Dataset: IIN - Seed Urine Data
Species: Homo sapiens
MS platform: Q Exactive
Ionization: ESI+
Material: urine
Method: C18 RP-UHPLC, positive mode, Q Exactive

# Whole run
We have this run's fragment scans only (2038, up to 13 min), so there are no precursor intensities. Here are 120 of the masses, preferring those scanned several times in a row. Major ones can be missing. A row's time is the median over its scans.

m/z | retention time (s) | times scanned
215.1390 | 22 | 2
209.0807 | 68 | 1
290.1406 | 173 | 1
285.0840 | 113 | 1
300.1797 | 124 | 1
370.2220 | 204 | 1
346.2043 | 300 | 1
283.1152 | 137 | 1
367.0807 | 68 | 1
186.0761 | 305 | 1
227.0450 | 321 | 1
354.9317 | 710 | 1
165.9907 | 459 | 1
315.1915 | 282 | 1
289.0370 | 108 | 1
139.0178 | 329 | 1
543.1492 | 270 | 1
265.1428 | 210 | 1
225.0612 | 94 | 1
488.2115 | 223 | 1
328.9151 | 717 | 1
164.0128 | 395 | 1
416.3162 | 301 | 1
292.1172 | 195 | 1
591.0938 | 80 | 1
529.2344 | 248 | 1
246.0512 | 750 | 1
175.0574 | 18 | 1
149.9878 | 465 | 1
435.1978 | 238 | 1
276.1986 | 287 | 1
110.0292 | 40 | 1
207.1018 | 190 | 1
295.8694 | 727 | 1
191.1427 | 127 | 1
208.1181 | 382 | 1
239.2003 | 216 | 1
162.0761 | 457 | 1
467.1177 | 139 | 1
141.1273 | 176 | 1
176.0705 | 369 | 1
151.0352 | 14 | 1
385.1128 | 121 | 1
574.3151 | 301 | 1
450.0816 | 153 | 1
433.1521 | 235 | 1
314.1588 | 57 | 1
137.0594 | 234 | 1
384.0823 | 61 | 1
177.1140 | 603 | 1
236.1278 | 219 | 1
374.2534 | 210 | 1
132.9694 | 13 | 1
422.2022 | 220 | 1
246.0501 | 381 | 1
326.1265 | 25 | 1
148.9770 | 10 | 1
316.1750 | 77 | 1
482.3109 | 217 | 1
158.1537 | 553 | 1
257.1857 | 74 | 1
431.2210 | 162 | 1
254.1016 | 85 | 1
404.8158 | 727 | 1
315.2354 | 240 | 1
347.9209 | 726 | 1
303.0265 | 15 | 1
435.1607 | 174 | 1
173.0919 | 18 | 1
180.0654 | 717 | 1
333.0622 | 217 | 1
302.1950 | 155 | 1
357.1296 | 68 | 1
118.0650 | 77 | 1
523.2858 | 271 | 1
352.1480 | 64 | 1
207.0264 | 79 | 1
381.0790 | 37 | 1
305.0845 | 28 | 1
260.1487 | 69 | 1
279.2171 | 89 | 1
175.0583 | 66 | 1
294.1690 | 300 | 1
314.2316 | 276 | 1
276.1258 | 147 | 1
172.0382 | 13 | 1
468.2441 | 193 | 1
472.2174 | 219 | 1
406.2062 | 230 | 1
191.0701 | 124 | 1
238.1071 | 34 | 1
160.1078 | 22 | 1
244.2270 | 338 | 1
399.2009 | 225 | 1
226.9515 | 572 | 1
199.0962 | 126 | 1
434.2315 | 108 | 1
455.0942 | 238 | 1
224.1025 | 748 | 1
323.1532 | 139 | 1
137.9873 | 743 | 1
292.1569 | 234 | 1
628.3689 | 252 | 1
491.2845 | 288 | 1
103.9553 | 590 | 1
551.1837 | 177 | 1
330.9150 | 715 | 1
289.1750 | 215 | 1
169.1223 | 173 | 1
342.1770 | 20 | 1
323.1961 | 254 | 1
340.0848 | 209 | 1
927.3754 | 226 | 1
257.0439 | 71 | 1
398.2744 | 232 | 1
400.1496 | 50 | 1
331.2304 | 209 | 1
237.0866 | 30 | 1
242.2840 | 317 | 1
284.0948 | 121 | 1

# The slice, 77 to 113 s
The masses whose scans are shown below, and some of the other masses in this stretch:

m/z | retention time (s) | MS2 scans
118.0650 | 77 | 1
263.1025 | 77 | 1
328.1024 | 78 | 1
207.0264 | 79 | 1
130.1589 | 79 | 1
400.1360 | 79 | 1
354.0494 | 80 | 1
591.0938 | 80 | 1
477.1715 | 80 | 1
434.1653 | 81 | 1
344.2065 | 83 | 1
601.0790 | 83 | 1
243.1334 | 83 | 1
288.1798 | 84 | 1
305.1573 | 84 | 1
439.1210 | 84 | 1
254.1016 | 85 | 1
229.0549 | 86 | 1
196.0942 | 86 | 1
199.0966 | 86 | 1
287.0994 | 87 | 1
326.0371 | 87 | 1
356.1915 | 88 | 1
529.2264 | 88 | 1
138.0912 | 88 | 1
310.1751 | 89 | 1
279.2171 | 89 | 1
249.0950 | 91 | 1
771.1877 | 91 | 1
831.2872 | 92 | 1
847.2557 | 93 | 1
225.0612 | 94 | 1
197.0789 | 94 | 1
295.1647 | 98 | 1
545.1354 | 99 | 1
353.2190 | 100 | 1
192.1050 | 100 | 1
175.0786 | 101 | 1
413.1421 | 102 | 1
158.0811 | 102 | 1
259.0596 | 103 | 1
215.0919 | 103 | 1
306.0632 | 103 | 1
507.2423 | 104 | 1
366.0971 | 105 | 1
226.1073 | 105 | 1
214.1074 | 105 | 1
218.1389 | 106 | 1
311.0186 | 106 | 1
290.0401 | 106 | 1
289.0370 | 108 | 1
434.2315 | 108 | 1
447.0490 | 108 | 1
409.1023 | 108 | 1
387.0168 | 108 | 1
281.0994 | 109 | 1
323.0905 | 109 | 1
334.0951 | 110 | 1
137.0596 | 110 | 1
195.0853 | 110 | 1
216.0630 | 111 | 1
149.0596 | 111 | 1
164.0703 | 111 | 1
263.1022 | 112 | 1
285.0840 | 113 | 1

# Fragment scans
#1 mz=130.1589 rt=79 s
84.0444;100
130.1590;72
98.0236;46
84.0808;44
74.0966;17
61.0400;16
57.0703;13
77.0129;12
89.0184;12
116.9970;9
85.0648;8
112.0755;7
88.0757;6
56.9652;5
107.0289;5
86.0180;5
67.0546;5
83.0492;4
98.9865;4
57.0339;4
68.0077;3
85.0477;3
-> Composition C8H20N+; not identified further. Much of the strong signal is not assigned to this ion.

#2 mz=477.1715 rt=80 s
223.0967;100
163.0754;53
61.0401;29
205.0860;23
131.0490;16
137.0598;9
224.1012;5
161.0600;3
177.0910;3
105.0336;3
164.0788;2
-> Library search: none. Candidate ion formulas, none certain: C19H29N2O12+, score 0.82. If right, neutral C19H28N2O12, [M+H]+. Assuming C19H29N2O12+: peaks explained: 223.0967 C12H15O4+, 205.0860 C12H13O3+, 163.0754 C10H11O2+, 137.0598 C8H9O2+, 131.0490 C9H7O+.

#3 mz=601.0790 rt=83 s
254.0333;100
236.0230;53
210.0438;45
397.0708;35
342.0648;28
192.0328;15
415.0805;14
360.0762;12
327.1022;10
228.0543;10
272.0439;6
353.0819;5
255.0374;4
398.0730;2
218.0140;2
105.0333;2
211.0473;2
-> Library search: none. Candidate ion formulas, none certain: C23H25N2O13S2+, score 0.72. If right, neutral C23H24N2O13S2, [M+H]+. Assuming C23H25N2O13S2+: fragments: 415.0805 C16H19N2O9S+, 342.0648 C14H16NO7S+, 272.0439 C7H14NO8S+, 254.0333 C7H12NO7S+, 236.0230 C7H10NO6S+, 228.0543 C6H14NO6S+, 210.0438 C6H12NO5S+, 192.0328 C6H10NO4S+.

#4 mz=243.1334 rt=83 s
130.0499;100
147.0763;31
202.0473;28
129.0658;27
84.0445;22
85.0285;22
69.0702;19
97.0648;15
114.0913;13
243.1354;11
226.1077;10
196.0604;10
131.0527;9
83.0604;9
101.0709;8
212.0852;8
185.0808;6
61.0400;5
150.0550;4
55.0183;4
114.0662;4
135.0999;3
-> Ion C11H19N2O4+, likely [M+H]+ of C11H18N2O4; structure open. Likely class: Carboxylic acids and derivatives.
Assigned peaks:
  m/z 55.0183 C3H3O+
  m/z 69.0702 C5H9+
  m/z 83.0604 C4H7N2+
  m/z 84.0445 C4H6NO+
  m/z 85.0285 C4H5O2+
  m/z 97.0648 C6H9O+
  m/z 101.0709 C4H9N2O+
  m/z 114.0913 C6H12NO+
  m/z 129.0658 C5H9N2O2+
  m/z 130.0499 C5H8NO3+
  m/z 147.0763 C5H11N2O3+
  m/z 150.0550 C8H8NO2+
  m/z 185.0808 C9H13O4+
  m/z 226.1077 C11H16NO4+
  m/z 243.1354 C11H19N2O4+ (precursor)

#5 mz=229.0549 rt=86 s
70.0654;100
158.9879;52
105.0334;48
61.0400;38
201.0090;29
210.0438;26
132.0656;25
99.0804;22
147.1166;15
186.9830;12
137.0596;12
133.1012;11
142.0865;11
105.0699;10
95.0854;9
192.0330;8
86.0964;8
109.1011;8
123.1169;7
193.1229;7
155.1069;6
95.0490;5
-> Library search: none. Formula: undetermined. By mass alone: 133.1012 C10H13+, 105.0699 C8H9+.

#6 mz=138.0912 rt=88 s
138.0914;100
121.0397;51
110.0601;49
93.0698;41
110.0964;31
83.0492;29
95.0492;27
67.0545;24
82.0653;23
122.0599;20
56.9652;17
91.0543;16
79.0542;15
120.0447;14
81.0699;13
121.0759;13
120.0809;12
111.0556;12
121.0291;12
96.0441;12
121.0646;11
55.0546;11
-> Composition C8H12NO+; not identified further.
Assigned peaks:
  m/z 55.0546 C4H7+
  m/z 67.0545 C5H7+
  m/z 79.0542 C6H7+
  m/z 81.0699 C6H9+
  m/z 82.0653 C5H8N+
  m/z 83.0492 C5H7O+
  m/z 91.0543 C7H7+
  m/z 93.0698 C7H9+
  m/z 95.0492 C6H7O+
  m/z 96.0441 C5H6NO+
  m/z 110.0601 C6H8NO+
  m/z 110.0964 C7H12N+
  m/z 120.0809 C8H10N+
  m/z 121.0646 C8H9O+
  m/z 122.0599 C7H8NO+
  m/z 138.0914 C8H12NO+ (precursor)

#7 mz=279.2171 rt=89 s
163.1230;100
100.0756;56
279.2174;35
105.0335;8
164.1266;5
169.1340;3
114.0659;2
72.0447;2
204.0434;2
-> Tentative composition C15H27N4O+.
Assigned peaks:
  m/z 100.0756 C5H10NO+
  m/z 105.0335 C7H5O+
  m/z 163.1230 C10H15N2+
  m/z 279.2174 C15H27N4O+ (precursor)

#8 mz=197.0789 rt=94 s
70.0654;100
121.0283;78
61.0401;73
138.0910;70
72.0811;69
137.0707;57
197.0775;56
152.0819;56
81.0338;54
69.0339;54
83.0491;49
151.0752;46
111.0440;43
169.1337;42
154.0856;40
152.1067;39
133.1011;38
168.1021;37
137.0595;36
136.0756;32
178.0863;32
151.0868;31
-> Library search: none. Formula: undetermined. By mass alone: 152.0819 C7H10N3O+, 151.0868 C8H11N2O+, 137.0707 C7H9N2O+, 111.0440 C6H7O2+, 83.0491 C5H7O+, 69.0339 C4H5O+.

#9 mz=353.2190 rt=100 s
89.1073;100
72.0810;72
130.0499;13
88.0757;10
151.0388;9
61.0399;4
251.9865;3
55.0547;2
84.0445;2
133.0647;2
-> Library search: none. Candidate ion formulas, none certain: C17H29N4O4+, score 0.09. By mass alone: 130.0499 C5H8NO3+, 89.1073 C4H13N2+, 88.0757 C4H10NO+, 72.0810 C4H10N+.

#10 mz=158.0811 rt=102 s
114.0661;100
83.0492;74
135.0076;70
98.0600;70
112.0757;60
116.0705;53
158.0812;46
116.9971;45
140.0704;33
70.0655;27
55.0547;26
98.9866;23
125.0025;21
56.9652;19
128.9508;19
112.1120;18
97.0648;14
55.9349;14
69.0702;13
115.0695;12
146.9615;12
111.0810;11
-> Ion C7H12NO3+, likely [M+H]+ of C7H11NO3; structure open.
Assigned peaks:
  m/z 55.0547 C4H7+
  m/z 69.0702 C5H9+
  m/z 70.0655 C4H8N+
  m/z 83.0492 C5H7O+
  m/z 97.0648 C6H9O+
  m/z 98.0600 C5H8NO+
  m/z 112.0757 C6H10NO+
  m/z 116.0705 C5H10NO2+
  m/z 140.0704 C7H10NO2+
  m/z 158.0812 C7H12NO3+ (precursor)

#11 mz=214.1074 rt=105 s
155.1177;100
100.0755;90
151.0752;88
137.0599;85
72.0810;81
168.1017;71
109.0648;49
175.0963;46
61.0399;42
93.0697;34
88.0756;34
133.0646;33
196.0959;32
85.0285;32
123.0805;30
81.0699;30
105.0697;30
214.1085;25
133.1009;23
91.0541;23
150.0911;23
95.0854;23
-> Ion C10H16NO4+, likely [M+H]+ of C10H15NO4; structure open.
Assigned peaks:
  m/z 72.0810 C4H10N+
  m/z 81.0699 C6H9+
  m/z 85.0285 C4H5O2+
  m/z 88.0756 C4H10NO+
  m/z 91.0541 C7H7+
  m/z 93.0697 C7H9+
  m/z 95.0854 C7H11+
  m/z 100.0755 C5H10NO+
  m/z 105.0697 C8H9+
  m/z 109.0648 C7H9O+
  m/z 123.0805 C8H11O+
  m/z 133.0646 C9H9O+
  m/z 137.0599 C8H9O2+
  m/z 150.0911 C9H12NO+
  m/z 151.0752 C9H11O2+
  m/z 168.1017 C9H14NO2+
  m/z 175.0963 C8H15O4+
  m/z 196.0959 C10H14NO3+
  m/z 214.1085 C10H16NO4+ (precursor)

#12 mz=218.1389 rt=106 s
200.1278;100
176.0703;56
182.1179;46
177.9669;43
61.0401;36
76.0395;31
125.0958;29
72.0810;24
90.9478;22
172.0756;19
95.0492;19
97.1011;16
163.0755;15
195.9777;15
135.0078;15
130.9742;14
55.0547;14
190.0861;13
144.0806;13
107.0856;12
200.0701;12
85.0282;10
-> Tentative composition C10H20NO4+.
Assigned peaks:
  m/z 55.0547 C4H7+
  m/z 72.0810 C4H10N+
  m/z 76.0395 C2H6NO2+
  m/z 85.0282 C4H5O2+
  m/z 95.0492 C6H7O+
  m/z 97.1011 C7H13+
  m/z 107.0856 C8H11+
  m/z 125.0958 C8H13O+
  m/z 182.1179 C10H16NO2+
  m/z 200.1278 C10H18NO3+

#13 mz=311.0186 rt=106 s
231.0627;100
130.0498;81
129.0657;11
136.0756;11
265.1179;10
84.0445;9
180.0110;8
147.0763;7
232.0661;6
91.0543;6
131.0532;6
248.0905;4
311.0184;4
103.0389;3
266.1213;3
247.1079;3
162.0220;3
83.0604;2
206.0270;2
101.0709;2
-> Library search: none. Formula: undetermined. Precursor loses SO3 to 231.0627. By mass alone: 130.0498 C5H8NO3+, 129.0657 C5H9N2O2+, 91.0543 C7H7+, 84.0445 C4H6NO+.

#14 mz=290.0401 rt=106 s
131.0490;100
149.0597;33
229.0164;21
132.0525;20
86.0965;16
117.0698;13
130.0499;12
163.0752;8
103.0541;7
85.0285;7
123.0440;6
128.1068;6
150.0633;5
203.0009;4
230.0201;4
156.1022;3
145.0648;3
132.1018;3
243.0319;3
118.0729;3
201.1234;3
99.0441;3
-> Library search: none. Candidate ion formulas, none certain: C8H14NNaO7P+, score 0.13. By mass alone: 86.0965 C5H12N+, 85.0285 C4H5O2+. Commonly read as 86.0965 (leucine or isoleucine immonium), though other structures fit.

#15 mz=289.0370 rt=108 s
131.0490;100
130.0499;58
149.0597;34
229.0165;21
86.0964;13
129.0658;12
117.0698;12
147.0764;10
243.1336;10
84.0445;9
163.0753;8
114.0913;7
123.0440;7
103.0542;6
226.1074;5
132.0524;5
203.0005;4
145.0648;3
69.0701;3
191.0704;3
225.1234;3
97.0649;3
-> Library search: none. Candidate ion formulas, none certain: C14H10ClN2O3+, score 0.60. Assuming C14H10ClN2O3+: peaks explained: 229.0165 C12H6ClN2O+, 131.0490 C9H7O+, 123.0440 C7H7O2+, 103.0542 C8H7+, 84.0445 C4H6NO+. Precursor loses C2H4O2 to 229.0165.

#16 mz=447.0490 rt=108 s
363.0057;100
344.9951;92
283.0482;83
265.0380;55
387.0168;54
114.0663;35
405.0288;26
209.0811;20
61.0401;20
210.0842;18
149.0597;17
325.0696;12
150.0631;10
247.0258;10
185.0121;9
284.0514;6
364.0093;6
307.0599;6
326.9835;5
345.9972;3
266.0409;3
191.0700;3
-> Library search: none. Candidate ion formulas, none certain: C19H15N2O9S+, score 0.22. By mass alone: 114.0663 C4H8N3O+.

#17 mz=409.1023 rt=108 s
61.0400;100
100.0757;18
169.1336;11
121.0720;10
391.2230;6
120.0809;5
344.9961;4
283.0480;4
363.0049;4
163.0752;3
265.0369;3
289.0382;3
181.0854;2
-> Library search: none. Candidate ion formulas, none certain: C13H21N4O9S+, score 0.39. By mass alone: 169.1336 C9H17N2O+, 120.0809 C8H10N+, 100.0757 C5H10NO+.

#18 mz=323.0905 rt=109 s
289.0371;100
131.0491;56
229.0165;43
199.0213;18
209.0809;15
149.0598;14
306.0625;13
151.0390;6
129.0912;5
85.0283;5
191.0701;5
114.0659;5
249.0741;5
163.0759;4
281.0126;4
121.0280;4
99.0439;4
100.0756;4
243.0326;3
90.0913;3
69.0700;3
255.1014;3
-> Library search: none. Candidate ion formulas, none certain: C14H16ClN4O3+, score 0.12. By mass alone: 129.0912 C7H13O2+.

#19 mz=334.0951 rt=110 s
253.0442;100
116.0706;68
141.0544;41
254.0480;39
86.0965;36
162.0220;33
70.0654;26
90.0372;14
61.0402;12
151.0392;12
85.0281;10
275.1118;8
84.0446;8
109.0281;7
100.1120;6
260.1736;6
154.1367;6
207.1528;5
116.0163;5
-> Ion C13H20NO7S+, likely [M+H]+ of C13H19NO7S; structure open. Likely class: Carboxylic acids and derivatives. A better scan would help confirm this.
Assigned peaks:
  m/z 70.0654 C4H8N+
  m/z 84.0446 C4H6NO+
  m/z 85.0281 C4H5O2+
  m/z 86.0965 C5H12N+
  m/z 90.0372 C3H8NS+
  m/z 100.1120 C6H14N+
  m/z 109.0281 C6H5O2+
  m/z 116.0163 C4H6NOS+
  m/z 116.0706 C5H10NO2+
  m/z 141.0544 C7H9O3+
  m/z 151.0392 C8H7O3+
  m/z 162.0220 C5H8NO3S+
  m/z 275.1118 C12H19O7+

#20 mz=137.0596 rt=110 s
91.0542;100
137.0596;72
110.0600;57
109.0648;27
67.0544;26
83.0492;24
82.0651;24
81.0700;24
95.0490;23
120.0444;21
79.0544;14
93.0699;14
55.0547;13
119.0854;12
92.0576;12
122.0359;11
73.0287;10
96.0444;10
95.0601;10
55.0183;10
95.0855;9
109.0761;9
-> Ion C8H9O2+, likely [M+H]+ of C8H8O2; structure open.
Assigned peaks:
  m/z 55.0183 C3H3O+
  m/z 55.0547 C4H7+
  m/z 67.0544 C5H7+
  m/z 73.0287 C3H5O2+
  m/z 79.0544 C6H7+
  m/z 81.0700 C6H9+
  m/z 83.0492 C5H7O+
  m/z 91.0542 C7H7+
  m/z 93.0699 C7H9+
  m/z 95.0490 C6H7O+
  m/z 109.0648 C7H9O+
  m/z 122.0359 C7H6O2+•
  m/z 137.0596 C8H9O2+ (precursor)
Ranked candidates for C8H8O2 [M+H]+:
  Phenylacetic acid, O=C(O)Cc1ccccc1 8%
  4-oxatricyclo[4.2.1.03,7]non-1(8)-en-5-one, O=C1OC2CC3=CC2C1C3 7%
  7,7a-dihydro-4H-1-benzofuran-2-one, O=C1C=C2CC=CCC2O1 5%
  none of these 80%

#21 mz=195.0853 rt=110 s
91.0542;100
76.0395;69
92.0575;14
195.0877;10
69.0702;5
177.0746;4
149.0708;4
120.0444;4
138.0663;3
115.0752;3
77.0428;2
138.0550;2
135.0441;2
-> Ion C8H11N4O2+, likely [M+H]+ of C8H10N4O2; structure open.
Assigned peaks:
  m/z 69.0702 C5H9+
  m/z 76.0395 C2H6NO2+
  m/z 195.0877 C8H11N4O2+ (precursor)

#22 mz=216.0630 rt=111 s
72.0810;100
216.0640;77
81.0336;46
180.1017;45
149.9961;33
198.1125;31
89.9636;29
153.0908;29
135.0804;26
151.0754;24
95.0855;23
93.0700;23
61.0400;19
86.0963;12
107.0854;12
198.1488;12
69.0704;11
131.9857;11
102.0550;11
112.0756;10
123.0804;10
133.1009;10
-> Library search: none. Formula: undetermined. By mass alone: 135.0804 C9H11O+, 123.0804 C8H11O+, 112.0756 C6H10NO+, 107.0854 C8H11+, 102.0550 C4H8NO2+, 93.0700 C7H9+, 81.0336 C5H5O+, 72.0810 C4H10N+, 69.0704 C5H9+.

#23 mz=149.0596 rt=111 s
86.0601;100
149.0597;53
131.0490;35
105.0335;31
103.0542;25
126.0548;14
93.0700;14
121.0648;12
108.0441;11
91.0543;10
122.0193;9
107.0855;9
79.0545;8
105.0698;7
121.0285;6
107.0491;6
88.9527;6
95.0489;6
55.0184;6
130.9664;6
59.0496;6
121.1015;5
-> Composition C9H9O2+; not identified further.

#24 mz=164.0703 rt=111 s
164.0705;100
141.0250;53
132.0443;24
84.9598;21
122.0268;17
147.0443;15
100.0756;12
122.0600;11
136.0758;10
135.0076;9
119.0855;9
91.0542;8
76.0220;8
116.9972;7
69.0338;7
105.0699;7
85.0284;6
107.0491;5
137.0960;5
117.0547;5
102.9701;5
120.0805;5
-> Tentative composition C9H10NO2+.

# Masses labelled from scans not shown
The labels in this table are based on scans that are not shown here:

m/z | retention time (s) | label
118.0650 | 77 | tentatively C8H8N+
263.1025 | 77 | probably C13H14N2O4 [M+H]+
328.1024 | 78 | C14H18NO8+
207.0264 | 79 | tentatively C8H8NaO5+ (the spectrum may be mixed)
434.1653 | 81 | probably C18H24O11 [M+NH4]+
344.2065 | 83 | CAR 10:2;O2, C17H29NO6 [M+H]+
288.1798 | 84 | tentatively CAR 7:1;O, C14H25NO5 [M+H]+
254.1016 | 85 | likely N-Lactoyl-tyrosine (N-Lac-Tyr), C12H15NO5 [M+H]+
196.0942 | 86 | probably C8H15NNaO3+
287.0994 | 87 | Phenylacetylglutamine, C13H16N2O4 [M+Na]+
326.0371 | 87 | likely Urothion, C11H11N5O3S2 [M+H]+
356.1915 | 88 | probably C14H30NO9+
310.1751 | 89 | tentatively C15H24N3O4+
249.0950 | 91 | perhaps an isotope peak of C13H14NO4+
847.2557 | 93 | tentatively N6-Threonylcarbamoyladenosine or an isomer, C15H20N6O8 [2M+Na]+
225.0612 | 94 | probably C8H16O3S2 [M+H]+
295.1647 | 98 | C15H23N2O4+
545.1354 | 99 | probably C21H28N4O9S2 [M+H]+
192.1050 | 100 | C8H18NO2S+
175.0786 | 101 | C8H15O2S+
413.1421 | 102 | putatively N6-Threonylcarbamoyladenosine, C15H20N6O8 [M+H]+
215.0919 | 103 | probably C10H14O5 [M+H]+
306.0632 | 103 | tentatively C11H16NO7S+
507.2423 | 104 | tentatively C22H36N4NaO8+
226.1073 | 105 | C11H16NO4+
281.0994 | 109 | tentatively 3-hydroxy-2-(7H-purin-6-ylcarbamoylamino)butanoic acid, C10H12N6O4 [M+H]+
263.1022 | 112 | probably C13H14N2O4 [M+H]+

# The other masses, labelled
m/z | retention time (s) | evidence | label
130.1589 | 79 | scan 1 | probably C8H20N+ (the spectrum may be mixed)
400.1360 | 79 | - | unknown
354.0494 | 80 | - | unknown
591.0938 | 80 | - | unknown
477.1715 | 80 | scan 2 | unknown
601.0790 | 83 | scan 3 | unknown
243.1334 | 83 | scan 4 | probably C11H18N2O4 [M+H]+
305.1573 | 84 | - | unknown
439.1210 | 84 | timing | probably [M+Na]+ of the molecule that gives 434.1653 (C18H24O11)
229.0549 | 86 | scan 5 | unknown
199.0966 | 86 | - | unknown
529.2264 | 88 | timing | probably [2M+H]+ of the molecule that gives 287.0994 (Phenylacetylglutamine)
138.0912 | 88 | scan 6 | C8H12NO+
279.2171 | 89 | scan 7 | tentatively C15H27N4O+
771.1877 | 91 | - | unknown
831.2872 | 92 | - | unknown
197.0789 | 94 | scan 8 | unknown
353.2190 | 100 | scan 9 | unknown
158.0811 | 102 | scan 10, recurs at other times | probably C7H11NO3 [M+H]+ (perhaps background, or a peak's tail)
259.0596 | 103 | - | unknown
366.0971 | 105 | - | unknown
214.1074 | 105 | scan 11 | probably C10H15NO4 [M+H]+
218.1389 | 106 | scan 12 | tentatively C10H20NO4+
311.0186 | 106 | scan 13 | unknown
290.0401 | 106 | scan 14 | unknown
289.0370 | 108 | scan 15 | unknown
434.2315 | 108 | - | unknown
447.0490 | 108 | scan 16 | unknown
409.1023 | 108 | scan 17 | unknown
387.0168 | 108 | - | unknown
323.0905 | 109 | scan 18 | unknown
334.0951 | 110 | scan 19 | probably C13H19NO7S [M+H]+
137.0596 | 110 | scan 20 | probably C8H8O2 [M+H]+
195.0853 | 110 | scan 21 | probably C8H10N4O2 [M+H]+
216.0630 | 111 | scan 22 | unknown
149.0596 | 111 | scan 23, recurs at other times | probably C9H9O2+ (perhaps background, or a peak's tail)
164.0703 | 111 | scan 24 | tentatively C9H10NO2+
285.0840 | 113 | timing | probably [M+Na]+ of the molecule that gives 263.1022 (C13H14N2O4)

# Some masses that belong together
- At 81 s, 2 masses probably come from one molecule, C18H24O11: 434.1653 [M+NH4]+ and 439.1210 [M+Na]+.
- At 87 s, 2 masses probably come from one molecule, Phenylacetylglutamine (C13H16N2O4): 287.0994 [M+Na]+ and 529.2264 [2M+H]+.
- At 112 s, 2 masses probably come from one molecule, C13H14N2O4: 263.1022 [M+H]+ and 285.0840 [M+Na]+.